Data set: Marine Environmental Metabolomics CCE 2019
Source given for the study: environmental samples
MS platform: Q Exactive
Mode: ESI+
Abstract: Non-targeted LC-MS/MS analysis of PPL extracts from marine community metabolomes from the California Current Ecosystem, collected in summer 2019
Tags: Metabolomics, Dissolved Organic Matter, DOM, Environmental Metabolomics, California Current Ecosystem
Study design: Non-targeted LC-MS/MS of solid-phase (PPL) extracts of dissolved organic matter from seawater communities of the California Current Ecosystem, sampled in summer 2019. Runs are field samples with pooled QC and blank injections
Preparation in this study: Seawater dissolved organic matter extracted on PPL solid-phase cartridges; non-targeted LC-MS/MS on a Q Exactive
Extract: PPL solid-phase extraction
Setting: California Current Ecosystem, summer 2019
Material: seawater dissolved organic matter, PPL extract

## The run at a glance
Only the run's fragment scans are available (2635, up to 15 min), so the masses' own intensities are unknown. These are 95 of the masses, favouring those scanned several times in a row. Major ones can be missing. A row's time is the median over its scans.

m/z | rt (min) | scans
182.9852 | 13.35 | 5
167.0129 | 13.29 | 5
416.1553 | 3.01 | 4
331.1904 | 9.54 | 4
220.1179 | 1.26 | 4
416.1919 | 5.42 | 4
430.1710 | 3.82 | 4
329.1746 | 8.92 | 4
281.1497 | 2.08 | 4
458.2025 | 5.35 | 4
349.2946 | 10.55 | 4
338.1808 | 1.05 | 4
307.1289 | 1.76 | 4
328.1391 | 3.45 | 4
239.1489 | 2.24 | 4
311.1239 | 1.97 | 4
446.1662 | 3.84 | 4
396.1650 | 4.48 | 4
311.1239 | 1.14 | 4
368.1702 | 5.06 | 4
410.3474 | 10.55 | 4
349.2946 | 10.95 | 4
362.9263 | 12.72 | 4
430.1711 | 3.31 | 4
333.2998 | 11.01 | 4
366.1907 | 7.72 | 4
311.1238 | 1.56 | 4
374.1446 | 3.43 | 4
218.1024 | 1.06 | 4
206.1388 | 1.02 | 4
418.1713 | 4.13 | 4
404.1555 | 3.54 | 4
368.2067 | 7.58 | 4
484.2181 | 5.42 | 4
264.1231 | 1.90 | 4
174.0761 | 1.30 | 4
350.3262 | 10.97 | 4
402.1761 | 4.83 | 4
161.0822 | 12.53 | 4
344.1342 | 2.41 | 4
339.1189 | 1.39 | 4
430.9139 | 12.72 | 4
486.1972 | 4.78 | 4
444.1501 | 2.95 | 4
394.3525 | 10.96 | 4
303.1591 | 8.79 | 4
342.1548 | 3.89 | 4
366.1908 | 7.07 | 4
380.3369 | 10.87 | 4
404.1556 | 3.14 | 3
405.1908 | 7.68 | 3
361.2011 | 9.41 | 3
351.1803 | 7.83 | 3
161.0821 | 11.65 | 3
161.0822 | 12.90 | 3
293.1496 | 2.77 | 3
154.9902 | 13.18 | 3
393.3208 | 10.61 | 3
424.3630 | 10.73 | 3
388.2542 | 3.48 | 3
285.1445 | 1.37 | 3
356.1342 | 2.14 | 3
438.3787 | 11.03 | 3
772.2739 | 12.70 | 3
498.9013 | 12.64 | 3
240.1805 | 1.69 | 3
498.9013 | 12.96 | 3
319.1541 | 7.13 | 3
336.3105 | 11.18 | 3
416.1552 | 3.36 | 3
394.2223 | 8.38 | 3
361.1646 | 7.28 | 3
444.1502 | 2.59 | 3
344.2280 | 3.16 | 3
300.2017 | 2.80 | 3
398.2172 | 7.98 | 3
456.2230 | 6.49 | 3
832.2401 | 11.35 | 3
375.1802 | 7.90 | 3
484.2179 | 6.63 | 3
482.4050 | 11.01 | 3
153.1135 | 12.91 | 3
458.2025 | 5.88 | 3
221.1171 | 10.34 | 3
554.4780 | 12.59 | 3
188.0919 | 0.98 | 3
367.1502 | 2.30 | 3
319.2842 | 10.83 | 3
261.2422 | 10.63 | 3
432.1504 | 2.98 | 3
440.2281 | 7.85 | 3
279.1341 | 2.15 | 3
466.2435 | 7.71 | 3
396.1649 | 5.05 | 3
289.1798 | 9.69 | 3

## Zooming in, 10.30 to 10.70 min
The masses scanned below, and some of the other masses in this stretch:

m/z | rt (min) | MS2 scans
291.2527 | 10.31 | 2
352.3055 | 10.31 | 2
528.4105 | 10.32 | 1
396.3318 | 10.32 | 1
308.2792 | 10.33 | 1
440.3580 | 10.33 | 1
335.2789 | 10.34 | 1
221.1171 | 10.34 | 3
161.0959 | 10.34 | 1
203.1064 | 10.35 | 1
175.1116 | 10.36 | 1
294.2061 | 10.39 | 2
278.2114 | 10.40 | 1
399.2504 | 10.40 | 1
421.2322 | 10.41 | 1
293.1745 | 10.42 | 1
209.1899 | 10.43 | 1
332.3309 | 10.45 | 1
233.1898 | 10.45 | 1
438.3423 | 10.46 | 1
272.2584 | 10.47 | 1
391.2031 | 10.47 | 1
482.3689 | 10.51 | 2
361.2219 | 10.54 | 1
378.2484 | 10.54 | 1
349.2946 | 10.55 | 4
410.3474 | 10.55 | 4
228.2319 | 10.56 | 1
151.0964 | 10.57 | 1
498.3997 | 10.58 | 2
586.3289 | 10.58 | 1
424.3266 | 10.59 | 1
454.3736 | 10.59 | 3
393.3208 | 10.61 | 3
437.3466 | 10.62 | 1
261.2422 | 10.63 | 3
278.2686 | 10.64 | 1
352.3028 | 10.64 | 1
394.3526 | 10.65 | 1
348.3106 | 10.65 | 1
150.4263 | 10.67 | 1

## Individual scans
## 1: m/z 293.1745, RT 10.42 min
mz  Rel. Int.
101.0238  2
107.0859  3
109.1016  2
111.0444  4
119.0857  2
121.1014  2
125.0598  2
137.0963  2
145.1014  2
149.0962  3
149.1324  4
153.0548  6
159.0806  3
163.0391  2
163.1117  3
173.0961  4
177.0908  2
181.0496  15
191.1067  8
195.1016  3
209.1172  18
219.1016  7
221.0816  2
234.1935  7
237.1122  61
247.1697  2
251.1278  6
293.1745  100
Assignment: Ion formula C17H25O4+; adduct and structure open.
Annotated peaks:
  m/z 107.0859 C8H11+ (loss of C9H14O4)
  m/z 111.0444 C6H7O2+ (loss of C11H18O2)
  m/z 137.0963 C9H13O+ (loss of C8H12O3)
  m/z 149.0962 C10H13O+ (loss of C7H12O3)
  m/z 149.1324 C11H17+ (loss of C6H8O4)
  m/z 153.0548 C8H9O3+ (loss of C9H16O)
  m/z 159.0806 C11H11O+ (loss of C6H14O3)
  m/z 163.1117 C11H15O+ (loss of C6H10O3)
  m/z 173.0961 C12H13O+ (loss of C5H12O3)
  m/z 181.0496 C9H9O4+ (loss of C8H16)
  m/z 191.1067 C12H15O2+ (loss of C5H10O2)
  m/z 195.1016 C11H15O3+ (loss of C6H10O)
  m/z 209.1172 C12H17O3+ (loss of C5H8O)
  m/z 219.1016 C13H15O3+ (loss of C4H10O)
  m/z 237.1122 C13H17O4+ (loss of C4H8)
  m/z 251.1278 C14H19O4+ (loss of C3H6)
  m/z 293.1745 C17H25O4+ precursor

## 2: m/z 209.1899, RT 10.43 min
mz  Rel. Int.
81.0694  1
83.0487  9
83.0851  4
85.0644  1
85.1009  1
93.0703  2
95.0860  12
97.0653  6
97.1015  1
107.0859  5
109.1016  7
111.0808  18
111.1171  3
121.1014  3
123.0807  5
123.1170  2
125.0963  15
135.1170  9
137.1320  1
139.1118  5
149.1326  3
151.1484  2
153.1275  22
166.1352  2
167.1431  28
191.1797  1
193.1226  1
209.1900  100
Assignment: Ion formula C14H25O+; adduct and structure open.
Annotated peaks:
  m/z 81.0694 C6H9+ (loss of C8H16O)
  m/z 83.0487 C5H7O+ (loss of C9H18)
  m/z 83.0851 C6H11+ (loss of C8H14O)
  m/z 93.0703 C7H9+ (loss of C7H16O)
  m/z 95.0860 C7H11+ (loss of C7H14O)
  m/z 97.0653 C6H9O+ (loss of C8H16)
  m/z 107.0859 C8H11+ (loss of C6H14O)
  m/z 109.1016 C8H13+ (loss of C6H12O)
  m/z 111.0808 C7H11O+ (loss of C7H14)
  m/z 111.1171 C8H15+ (loss of C6H10O)
  m/z 121.1014 C9H13+ (loss of C5H12O)
  m/z 123.0807 C8H11O+ (loss of C6H14)
  m/z 123.1170 C9H15+ (loss of C5H10O)
  m/z 125.0963 C8H13O+ (loss of C6H12)
  m/z 135.1170 C10H15+ (loss of C4H10O)
  m/z 139.1118 C9H15O+ (loss of C5H10)
  m/z 149.1326 C11H17+ (loss of C3H8O)
  m/z 151.1484 C11H19+ (loss of C3H6O)
  m/z 153.1275 C10H17O+ (loss of C4H8)
  m/z 167.1431 C11H19O+ (loss of C3H6)
  m/z 209.1900 C14H25O+ precursor

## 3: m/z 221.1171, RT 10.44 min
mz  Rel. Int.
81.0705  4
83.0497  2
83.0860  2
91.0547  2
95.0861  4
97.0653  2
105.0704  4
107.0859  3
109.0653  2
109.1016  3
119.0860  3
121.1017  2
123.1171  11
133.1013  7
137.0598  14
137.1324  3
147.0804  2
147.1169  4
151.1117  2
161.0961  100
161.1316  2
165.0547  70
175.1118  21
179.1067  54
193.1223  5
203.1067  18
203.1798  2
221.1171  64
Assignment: Ion formula C13H17O3+; adduct and structure open.
Annotated peaks:
  m/z 123.1171 C9H15+ (loss of C4H2O3)
  m/z 133.1013 C10H13+ (loss of C3H4O3)
  m/z 137.0598 C8H9O2+ (loss of C5H8O)
  m/z 161.0961 C11H13O+ (loss of C2H4O2)
  m/z 165.0547 C9H9O3+ (loss of C4H8)
  m/z 175.1118 C12H15O+ (loss of CH2O2)
  m/z 179.1067 C11H15O2+ (loss of C2H2O)
  m/z 193.1223 C12H17O2+ (loss of CO)
  m/z 203.1067 C13H15O2+ (loss of H2O)
  m/z 221.1171 C13H17O3+ precursor

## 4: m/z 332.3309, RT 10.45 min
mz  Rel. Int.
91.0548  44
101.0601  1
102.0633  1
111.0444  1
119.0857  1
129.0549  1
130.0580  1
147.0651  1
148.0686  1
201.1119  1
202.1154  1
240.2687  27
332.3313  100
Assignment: Benzyl-dimethyl-tetradecylammonium, CCCCCCCCCCCCCC[N+](C)(C)Cc1ccccc1 or a close isomer (C23H42N, [M]+). Class: Benzene and substituted derivatives.
Annotated peaks:
  m/z 91.0548 C7H7+
  m/z 240.2687 C16H34N+ (loss of C7H8)
  m/z 332.3313 C23H42N+ precursor

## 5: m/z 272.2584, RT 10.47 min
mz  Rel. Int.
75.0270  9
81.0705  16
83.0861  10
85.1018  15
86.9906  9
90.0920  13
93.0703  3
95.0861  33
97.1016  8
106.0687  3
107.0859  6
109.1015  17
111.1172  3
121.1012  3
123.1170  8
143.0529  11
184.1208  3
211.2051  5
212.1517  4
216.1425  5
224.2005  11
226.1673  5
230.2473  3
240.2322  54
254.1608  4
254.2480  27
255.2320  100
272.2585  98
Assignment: Tentatively Myristoyl Ethanolamide, CCCCCCCCCCCCCC(=O)NCCO or a related isomer (C16H33NO2, [M+H]+). Class: Organonitrogen compounds.
Annotated peaks:
  m/z 81.0705 C6H9+
  m/z 83.0861 C6H11+ (loss of C10H23NO2)
  m/z 85.1018 C6H13+ (loss of C10H21NO2)
  m/z 90.0920 C4H12NO+ (loss of C12H22O)
  m/z 95.0861 C7H11+
  m/z 97.1016 C7H13+ (loss of C9H21NO2)
  m/z 107.0859 C8H11+
  m/z 109.1015 C8H13+
  m/z 123.1170 C9H15+
  m/z 240.2322 C15H30NO+ (loss of CH4O)
  m/z 254.2480 C16H32NO+ (loss of H2O)
  m/z 255.2320 C16H31O2+ (loss of NH3)
  m/z 272.2585 C16H34NO2+ precursor

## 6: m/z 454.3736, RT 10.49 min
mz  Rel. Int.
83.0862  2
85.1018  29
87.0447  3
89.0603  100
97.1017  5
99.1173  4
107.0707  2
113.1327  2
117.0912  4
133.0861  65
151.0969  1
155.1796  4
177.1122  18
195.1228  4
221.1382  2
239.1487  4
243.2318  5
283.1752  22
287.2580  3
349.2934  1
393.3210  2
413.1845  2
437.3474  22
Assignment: Tentatively CCCCCCCCCCCOCCOCCOCCOCCOCCOCCO or a related isomer (C23H48O7, [M+NH4]+). Class: Organooxygen compounds.
Annotated peaks:
  m/z 85.1018 C6H13+
  m/z 89.0603 C4H9O2+
  m/z 97.1017 C7H13+
  m/z 99.1173 C7H15+
  m/z 133.0861 C6H13O3+
  m/z 177.1122 C8H17O4+
  m/z 243.2318 C15H31O2+
  m/z 283.1752 C12H27O7+ (loss of C11H25N)
  m/z 437.3474 C23H49O7+ (loss of NH3)

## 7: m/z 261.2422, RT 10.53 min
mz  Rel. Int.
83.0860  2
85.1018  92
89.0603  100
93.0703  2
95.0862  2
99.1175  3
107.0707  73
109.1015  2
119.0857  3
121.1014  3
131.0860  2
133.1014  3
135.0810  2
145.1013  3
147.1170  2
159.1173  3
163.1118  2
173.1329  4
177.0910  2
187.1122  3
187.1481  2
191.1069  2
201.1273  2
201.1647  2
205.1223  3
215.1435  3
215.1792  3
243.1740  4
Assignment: Tentatively 2-(2-undecoxyethoxy)ethanol, CCCCCCCCCCCOCCOCCO or a related isomer (C15H32O3, [M+H]+). Class: Organooxygen compounds.
Annotated peaks:
  m/z 85.1018 C6H13+ (loss of C9H20O3)
  m/z 107.0707 C4H11O3+ (loss of C11H22)

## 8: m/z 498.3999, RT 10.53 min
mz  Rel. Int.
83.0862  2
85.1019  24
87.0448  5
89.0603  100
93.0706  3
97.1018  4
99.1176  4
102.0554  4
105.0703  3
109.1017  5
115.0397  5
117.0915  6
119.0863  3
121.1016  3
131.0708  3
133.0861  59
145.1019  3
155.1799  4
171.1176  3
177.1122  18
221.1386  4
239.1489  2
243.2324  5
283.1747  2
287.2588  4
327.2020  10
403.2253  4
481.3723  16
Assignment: Tentatively CCCCCCCCCCCOCCOCCOCCOCCOCCOCCOCCO or a related isomer (C25H52O8, [M+NH4]+). Class: Organooxygen compounds.
Annotated peaks:
  m/z 85.1019 C6H13+
  m/z 87.0448 C4H7O2+
  m/z 89.0603 C4H9O2+
  m/z 97.1018 C7H13+
  m/z 109.1017 C8H13+
  m/z 115.0397 C5H7O3+
  m/z 117.0915 C6H13O2+
  m/z 133.0861 C6H13O3+
  m/z 155.1799 C11H23+
  m/z 177.1122 C8H17O4+
  m/z 243.2324 C15H31O2+
  m/z 327.2020 C14H31O8+ (loss of C11H25N)

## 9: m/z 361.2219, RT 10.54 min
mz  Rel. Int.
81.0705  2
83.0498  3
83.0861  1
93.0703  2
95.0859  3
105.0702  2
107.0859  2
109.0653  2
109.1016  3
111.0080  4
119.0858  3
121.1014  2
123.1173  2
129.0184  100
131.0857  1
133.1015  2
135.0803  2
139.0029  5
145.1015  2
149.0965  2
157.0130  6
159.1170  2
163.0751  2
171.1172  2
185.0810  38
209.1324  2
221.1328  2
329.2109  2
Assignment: Tributyl citrate, CCCCOC(=O)CC(O)(CC(=O)OCCCC)C(=O)OCCCC or a close isomer (C18H32O7, [M+H]+). Class: Carboxylic acids and derivatives.
Candidates for C18H32O7 [M+H]+, with the chance of each:
  Tributyl citrate, CCCCOC(=O)CC(O)(CC(=O)OCCCC)C(=O)OCCCC 0.29
  tris(2-methylpropyl) 2-hydroxypropane-1,2,3-tricarboxylate, CC(C)COC(=O)CC(O)(CC(=O)OCC(C)C)C(=O)OCC(C)C 0.04
  not listed 0.67
Annotated peaks:
  m/z 129.0184 C5H5O4+
  m/z 157.0130 C6H5O5+
  m/z 185.0810 C9H13O4+ (loss of C9H20O3)

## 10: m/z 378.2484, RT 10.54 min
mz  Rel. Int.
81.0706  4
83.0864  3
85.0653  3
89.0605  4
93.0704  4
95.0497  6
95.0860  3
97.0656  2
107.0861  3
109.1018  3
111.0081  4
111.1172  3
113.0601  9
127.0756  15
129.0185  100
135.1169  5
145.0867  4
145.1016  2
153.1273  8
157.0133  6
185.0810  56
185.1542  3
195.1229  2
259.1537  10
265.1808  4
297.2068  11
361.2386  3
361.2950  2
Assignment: Comes out with scan 9, and the two masses fit one molecule, C18H32O7, as [M+H]+ there and [M+NH4]+ here. Tentatively Tributyl citrate, CCCCOC(=O)CC(O)(CC(=O)OCCCC)C(=O)OCCCC or a related isomer (C18H32O7, [M+NH4]+).
Annotated peaks:
  m/z 89.0605 C4H9O2+
  m/z 95.0497 C6H7O+
  m/z 113.0601 C6H9O2+
  m/z 127.0756 C7H11O2+
  m/z 129.0185 C5H5O4+
  m/z 135.1169 C10H15+
  m/z 145.0867 C7H13O3+
  m/z 153.1273 C10H17O+
  m/z 157.0133 C6H5O5+
  m/z 185.0810 C9H13O4+
  m/z 265.1808 C16H25O3+
  m/z 297.2068 C17H29O4+

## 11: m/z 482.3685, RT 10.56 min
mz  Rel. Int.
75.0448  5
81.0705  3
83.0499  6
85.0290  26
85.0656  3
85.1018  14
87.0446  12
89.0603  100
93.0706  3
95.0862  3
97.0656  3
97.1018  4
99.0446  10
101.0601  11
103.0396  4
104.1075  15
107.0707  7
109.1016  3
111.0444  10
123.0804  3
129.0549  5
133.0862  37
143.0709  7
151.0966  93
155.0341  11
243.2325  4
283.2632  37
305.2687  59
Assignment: Likely formula C24H48O8 ([M+NH4]+, ion C24H52NO8+).
Annotated peaks:
  m/z 75.0448 C3H7O2+
  m/z 83.0499 C5H7O+
  m/z 85.0290 C4H5O2+
  m/z 85.1018 C6H13+
  m/z 87.0446 C4H7O2+
  m/z 89.0603 C4H9O2+
  m/z 97.1018 C7H13+
  m/z 99.0446 C5H7O2+
  m/z 101.0601 C5H9O2+
  m/z 107.0707 C4H11O3+
  m/z 111.0444 C6H7O2+
  m/z 129.0549 C6H9O3+
  m/z 133.0862 C6H13O3+
  m/z 143.0709 C7H11O3+
  m/z 151.0966 C6H15O4+
  m/z 155.0341 C7H7O4+
  m/z 243.2325 C15H31O2+
  m/z 305.2687 C17H37O4+ (loss of C7H15NO4)

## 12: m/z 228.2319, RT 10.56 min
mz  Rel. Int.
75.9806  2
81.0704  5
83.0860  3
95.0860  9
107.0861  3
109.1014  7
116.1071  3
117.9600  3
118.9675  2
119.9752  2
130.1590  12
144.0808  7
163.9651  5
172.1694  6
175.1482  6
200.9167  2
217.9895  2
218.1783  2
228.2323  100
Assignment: Ion formula C14H30NO+; adduct and structure open. May be an in-source fragment.
Annotated peaks:
  m/z 81.0704 C6H9+
  m/z 83.0860 C6H11+ (loss of C8H19NO)
  m/z 95.0860 C7H11+
  m/z 107.0861 C8H11+
  m/z 109.1014 C8H13+
  m/z 116.1071 C6H14NO+ (loss of C8H16)
  m/z 130.1590 C8H20N+ (loss of C6H10O)
  m/z 172.1694 C10H22NO+ (loss of C4H8)
  m/z 228.2323 C14H30NO+ precursor

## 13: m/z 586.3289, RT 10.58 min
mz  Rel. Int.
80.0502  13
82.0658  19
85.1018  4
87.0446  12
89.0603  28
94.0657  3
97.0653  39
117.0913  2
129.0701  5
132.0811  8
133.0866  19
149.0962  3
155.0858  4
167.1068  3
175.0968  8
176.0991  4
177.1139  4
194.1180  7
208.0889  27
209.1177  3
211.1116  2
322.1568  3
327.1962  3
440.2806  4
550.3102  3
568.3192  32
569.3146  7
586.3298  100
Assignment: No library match. Formula: undetermined. Mass differences fit H2O to 568.3192. Low-mass fragments fit 155.0858 C12H11+, 133.0866 C6H13O3+, 132.0811 C9H10N+, 129.0701 C10H9+, 117.0913 C6H13O2+, 97.0653 C6H9O+, 94.0657 C6H8N+, 89.0603 C4H9O2+, 87.0446 C4H7O2+, 85.1018 C6H13+, 82.0658 C5H8N+, 80.0502 C5H6N+.

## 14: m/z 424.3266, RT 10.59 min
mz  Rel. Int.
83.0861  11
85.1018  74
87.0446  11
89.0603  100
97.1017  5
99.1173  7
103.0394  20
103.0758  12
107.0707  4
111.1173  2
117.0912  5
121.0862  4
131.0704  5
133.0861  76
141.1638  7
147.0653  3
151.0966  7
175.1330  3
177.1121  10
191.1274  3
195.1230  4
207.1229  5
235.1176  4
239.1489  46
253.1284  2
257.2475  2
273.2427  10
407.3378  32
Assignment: Tentatively CCCCCCCCCCCOCCOCCOCCOCCOCC(=O)O or a related isomer (C21H42O7, [M+NH4]+). Class: Carboxylic acids and derivatives.
Candidates for C21H42O7 [M+NH4]+, with the chance of each:
  CCCCCCCCCCCOCCOCCOCCOCCOCC(=O)O 0.34
  CCCCCCCCCCCOC(=O)COCCOCCOCCOCCO (in silico) 0.03
  not listed 0.63
Annotated peaks:
  m/z 83.0861 C6H11+
  m/z 85.1018 C6H13+
  m/z 87.0446 C4H7O2+
  m/z 89.0603 C4H9O2+
  m/z 97.1017 C7H13+
  m/z 99.1173 C7H15+
  m/z 103.0394 C4H7O3+
  m/z 103.0758 C5H11O2+
  m/z 117.0912 C6H13O2+
  m/z 131.0704 C6H11O3+
  m/z 133.0861 C6H13O3+
  m/z 141.1638 C10H21+
  m/z 151.0966 C6H15O4+
  m/z 177.1121 C8H17O4+
  m/z 195.1230 C8H19O5+
  m/z 207.1229 C9H19O5+
  m/z 239.1489 C10H23O6+ (loss of C11H23NO)
  m/z 273.2427 C16H33O3+ (loss of C5H13NO4)

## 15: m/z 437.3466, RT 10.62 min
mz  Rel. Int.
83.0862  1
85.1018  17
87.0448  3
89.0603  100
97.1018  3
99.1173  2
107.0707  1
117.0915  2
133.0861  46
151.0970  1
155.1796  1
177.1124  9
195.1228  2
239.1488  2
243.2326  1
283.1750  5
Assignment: Comes out with scan 6, and together they fit one molecule, C23H48O7, as [M+NH4]+ there and [M+H]+ here. Tentatively CCCCCCCCCCCOCCOCCOCCOCCOCCOCCO or a related isomer (C23H48O7, [M+H]+). Class: Organooxygen compounds.
Annotated peaks:
  m/z 85.1018 C6H13+
  m/z 89.0603 C4H9O2+
  m/z 133.0861 C6H13O3+
  m/z 177.1124 C8H17O4+

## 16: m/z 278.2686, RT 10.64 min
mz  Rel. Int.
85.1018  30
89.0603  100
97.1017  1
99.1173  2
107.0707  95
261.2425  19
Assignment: Elutes with scan 7, and together they fit one molecule, C15H32O3, as [M+H]+ there and [M+NH4]+ here. The ion is then C15H36NO3+.
Candidates for C15H32O3 [M+NH4]+, with the chance of each:
  2-(2-undecoxyethoxy)ethanol, CCCCCCCCCCCOCCOCCO 0.40
  2-[2-(9-methyldecoxy)ethoxy]ethanol, CC(C)CCCCCCCCOCCOCCO 0.05
  not listed 0.55
Annotated peaks:
  m/z 85.1018 C6H13+
  m/z 107.0707 C4H11O3+ (loss of C11H25N)
  m/z 261.2425 C15H33O3+ (loss of NH3)

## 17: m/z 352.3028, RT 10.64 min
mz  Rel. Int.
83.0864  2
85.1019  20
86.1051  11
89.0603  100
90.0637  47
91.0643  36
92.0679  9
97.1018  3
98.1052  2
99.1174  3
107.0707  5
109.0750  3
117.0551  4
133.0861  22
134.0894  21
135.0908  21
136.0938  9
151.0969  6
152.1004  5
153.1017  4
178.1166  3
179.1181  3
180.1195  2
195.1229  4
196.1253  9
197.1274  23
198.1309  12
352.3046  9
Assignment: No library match. Formula: undetermined. Low-mass fragments fit 151.0969 C6H15O4+, 133.0861 C6H13O3+, 107.0707 C4H11O3+, 89.0603 C4H9O2+, 85.1019 C6H13+.

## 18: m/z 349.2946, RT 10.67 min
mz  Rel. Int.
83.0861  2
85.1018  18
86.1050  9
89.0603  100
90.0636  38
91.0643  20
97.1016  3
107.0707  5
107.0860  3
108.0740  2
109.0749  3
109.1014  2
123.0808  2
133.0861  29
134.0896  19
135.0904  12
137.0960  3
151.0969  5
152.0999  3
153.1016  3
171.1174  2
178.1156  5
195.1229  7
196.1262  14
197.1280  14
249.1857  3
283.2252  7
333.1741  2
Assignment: Tentatively 2-[2-[2-(2-undecoxyethoxy)ethoxy]ethoxy]ethanol, CCCCCCCCCCCOCCOCCOCCOCCO or a related isomer (C19H40O5, [M+H]+). Class: Organooxygen compounds.
Candidates for C19H40O5 [M+H]+, with the chance of each:
  2-[2-[2-(2-undecoxyethoxy)ethoxy]ethoxy]ethanol, CCCCCCCCCCCOCCOCCOCCOCCO 0.23
  not listed 0.77
Annotated peaks:
  m/z 85.1018 C6H13+
  m/z 107.0707 C4H11O3+
  m/z 151.0969 C6H15O4+ (loss of C13H26O)
  m/z 195.1229 C8H19O5+ (loss of C11H22)

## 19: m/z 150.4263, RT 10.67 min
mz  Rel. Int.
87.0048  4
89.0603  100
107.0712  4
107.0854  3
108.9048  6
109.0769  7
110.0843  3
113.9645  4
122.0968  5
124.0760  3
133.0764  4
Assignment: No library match. Formula: undetermined.

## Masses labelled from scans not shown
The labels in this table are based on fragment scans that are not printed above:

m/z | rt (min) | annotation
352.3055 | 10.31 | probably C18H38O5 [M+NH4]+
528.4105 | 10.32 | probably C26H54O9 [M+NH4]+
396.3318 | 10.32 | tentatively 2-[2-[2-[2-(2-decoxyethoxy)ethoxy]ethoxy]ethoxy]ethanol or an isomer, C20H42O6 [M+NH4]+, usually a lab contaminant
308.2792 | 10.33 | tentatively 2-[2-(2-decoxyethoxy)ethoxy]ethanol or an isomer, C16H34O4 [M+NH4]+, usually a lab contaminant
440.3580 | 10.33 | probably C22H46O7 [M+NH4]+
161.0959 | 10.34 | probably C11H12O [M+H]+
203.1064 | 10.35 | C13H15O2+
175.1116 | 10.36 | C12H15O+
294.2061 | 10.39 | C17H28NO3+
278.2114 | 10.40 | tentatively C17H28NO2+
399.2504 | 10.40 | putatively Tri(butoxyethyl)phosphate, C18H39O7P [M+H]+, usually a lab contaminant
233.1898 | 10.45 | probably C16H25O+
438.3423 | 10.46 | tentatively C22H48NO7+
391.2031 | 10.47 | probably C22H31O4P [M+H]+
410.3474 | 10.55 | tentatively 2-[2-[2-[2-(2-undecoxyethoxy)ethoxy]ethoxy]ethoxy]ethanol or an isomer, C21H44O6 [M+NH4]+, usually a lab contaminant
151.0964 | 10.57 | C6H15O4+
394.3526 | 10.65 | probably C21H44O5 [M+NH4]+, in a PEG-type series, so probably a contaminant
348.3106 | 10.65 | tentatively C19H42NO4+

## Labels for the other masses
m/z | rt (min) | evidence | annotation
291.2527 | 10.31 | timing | probably [M+H]+ of the molecule that gives 308.2792 (tentatively 2-[2-(2-decoxyethoxy)ethoxy]ethanol or an isomer), usually a lab contaminant
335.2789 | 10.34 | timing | probably [M+H]+ of the molecule that gives 352.3055 (C18H38O5)
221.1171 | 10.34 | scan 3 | C13H17O3+
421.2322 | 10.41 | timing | probably [M+Na]+ of the molecule that gives 399.2504 (putatively Tri(butoxyethyl)phosphate), usually a lab contaminant
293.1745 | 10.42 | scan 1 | C17H25O4+
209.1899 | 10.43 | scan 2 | C14H25O+
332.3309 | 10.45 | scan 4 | Benzyl-dimethyl-tetradecylammonium or an isomer, C23H42N [M]+, usually a lab contaminant
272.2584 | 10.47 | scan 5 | tentatively Myristoyl Ethanolamide or an isomer, C16H33NO2 [M+H]+
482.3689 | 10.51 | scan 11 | probably C24H48O8 [M+NH4]+
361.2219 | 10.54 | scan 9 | Tributyl citrate or an isomer, C18H32O7 [M+H]+, usually a lab contaminant
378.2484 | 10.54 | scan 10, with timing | probably [M+NH4]+ of the molecule that gives 361.2219 (Tributyl citrate or an isomer), usually a lab contaminant
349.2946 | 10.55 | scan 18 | tentatively 2-[2-[2-(2-undecoxyethoxy)ethoxy]ethoxy]ethanol or an isomer, C19H40O5 [M+H]+, usually a lab contaminant
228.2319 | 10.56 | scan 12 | C14H30NO+
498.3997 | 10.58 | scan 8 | tentatively CCCCCCCCCCCOCCOCCOCCOCCOCCOCCOCCO or an isomer, C25H52O8 [M+NH4]+, usually a lab contaminant
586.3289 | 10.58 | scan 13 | unknown
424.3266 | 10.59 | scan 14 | tentatively CCCCCCCCCCCOCCOCCOCCOCCOCC(=O)O or an isomer, C21H42O7 [M+NH4]+, usually a lab contaminant
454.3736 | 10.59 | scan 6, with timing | probably [M+NH4]+ of the molecule that gives 437.3466 (tentatively CCCCCCCCCCCOCCOCCOCCOCCOCCOCCO or an isomer), usually a lab contaminant
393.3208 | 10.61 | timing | probably [M+H]+ of the molecule that gives 410.3474 (C21H44O6), usually a lab contaminant
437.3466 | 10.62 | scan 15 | tentatively CCCCCCCCCCCOCCOCCOCCOCCOCCOCCO or an isomer, C23H48O7 [M+H]+, usually a lab contaminant
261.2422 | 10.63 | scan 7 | tentatively 2-(2-undecoxyethoxy)ethanol or an isomer, C15H32O3 [M+H]+, usually a lab contaminant
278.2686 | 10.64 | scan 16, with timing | probably [M+NH4]+ of the molecule that gives 261.2422 (tentatively 2-(2-undecoxyethoxy)ethanol or an isomer), usually a lab contaminant
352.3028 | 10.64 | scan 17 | unknown
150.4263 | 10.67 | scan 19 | unknown

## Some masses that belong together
- At 10.31 min, 2 masses probably come from one molecule, C18H38O5: 352.3055 [M+NH4]+ and 335.2789 [M+H]+.
- At 10.33 min, 2 masses probably come from one molecule, tentatively 2-[2-(2-decoxyethoxy)ethoxy]ethanol or an isomer (C16H34O4), usually a lab contaminant: 308.2792 [M+NH4]+ and 291.2527 [M+H]+.
- At 10.40 min, 2 masses probably come from one molecule, putatively Tri(butoxyethyl)phosphate (C18H39O7P), usually a lab contaminant: 399.2504 [M+H]+ and 421.2322 [M+Na]+.
- At 10.54 min, 2 masses probably come from one molecule, Tributyl citrate or an isomer (C18H32O7), usually a lab contaminant: 361.2219 [M+H]+ and 378.2484 [M+NH4]+.
- At 10.55 min, 2 masses probably come from one molecule, tentatively 2-[2-[2-[2-(2-undecoxyethoxy)ethoxy]ethoxy]ethoxy]ethanol or an isomer (C21H44O6), usually a lab contaminant: 410.3474 [M+NH4]+ and 393.3208 [M+H]+.
- At 10.62 min, 2 masses probably come from one molecule, tentatively CCCCCCCCCCCOCCOCCOCCOCCOCCOCCO or an isomer (C23H48O7), usually a lab contaminant: 437.3466 [M+H]+ and 454.3736 [M+NH4]+.
- At 10.63 min, 2 masses probably come from one molecule, tentatively 2-(2-undecoxyethoxy)ethanol or an isomer (C15H32O3), usually a lab contaminant: 261.2422 [M+H]+ and 278.2686 [M+NH4]+.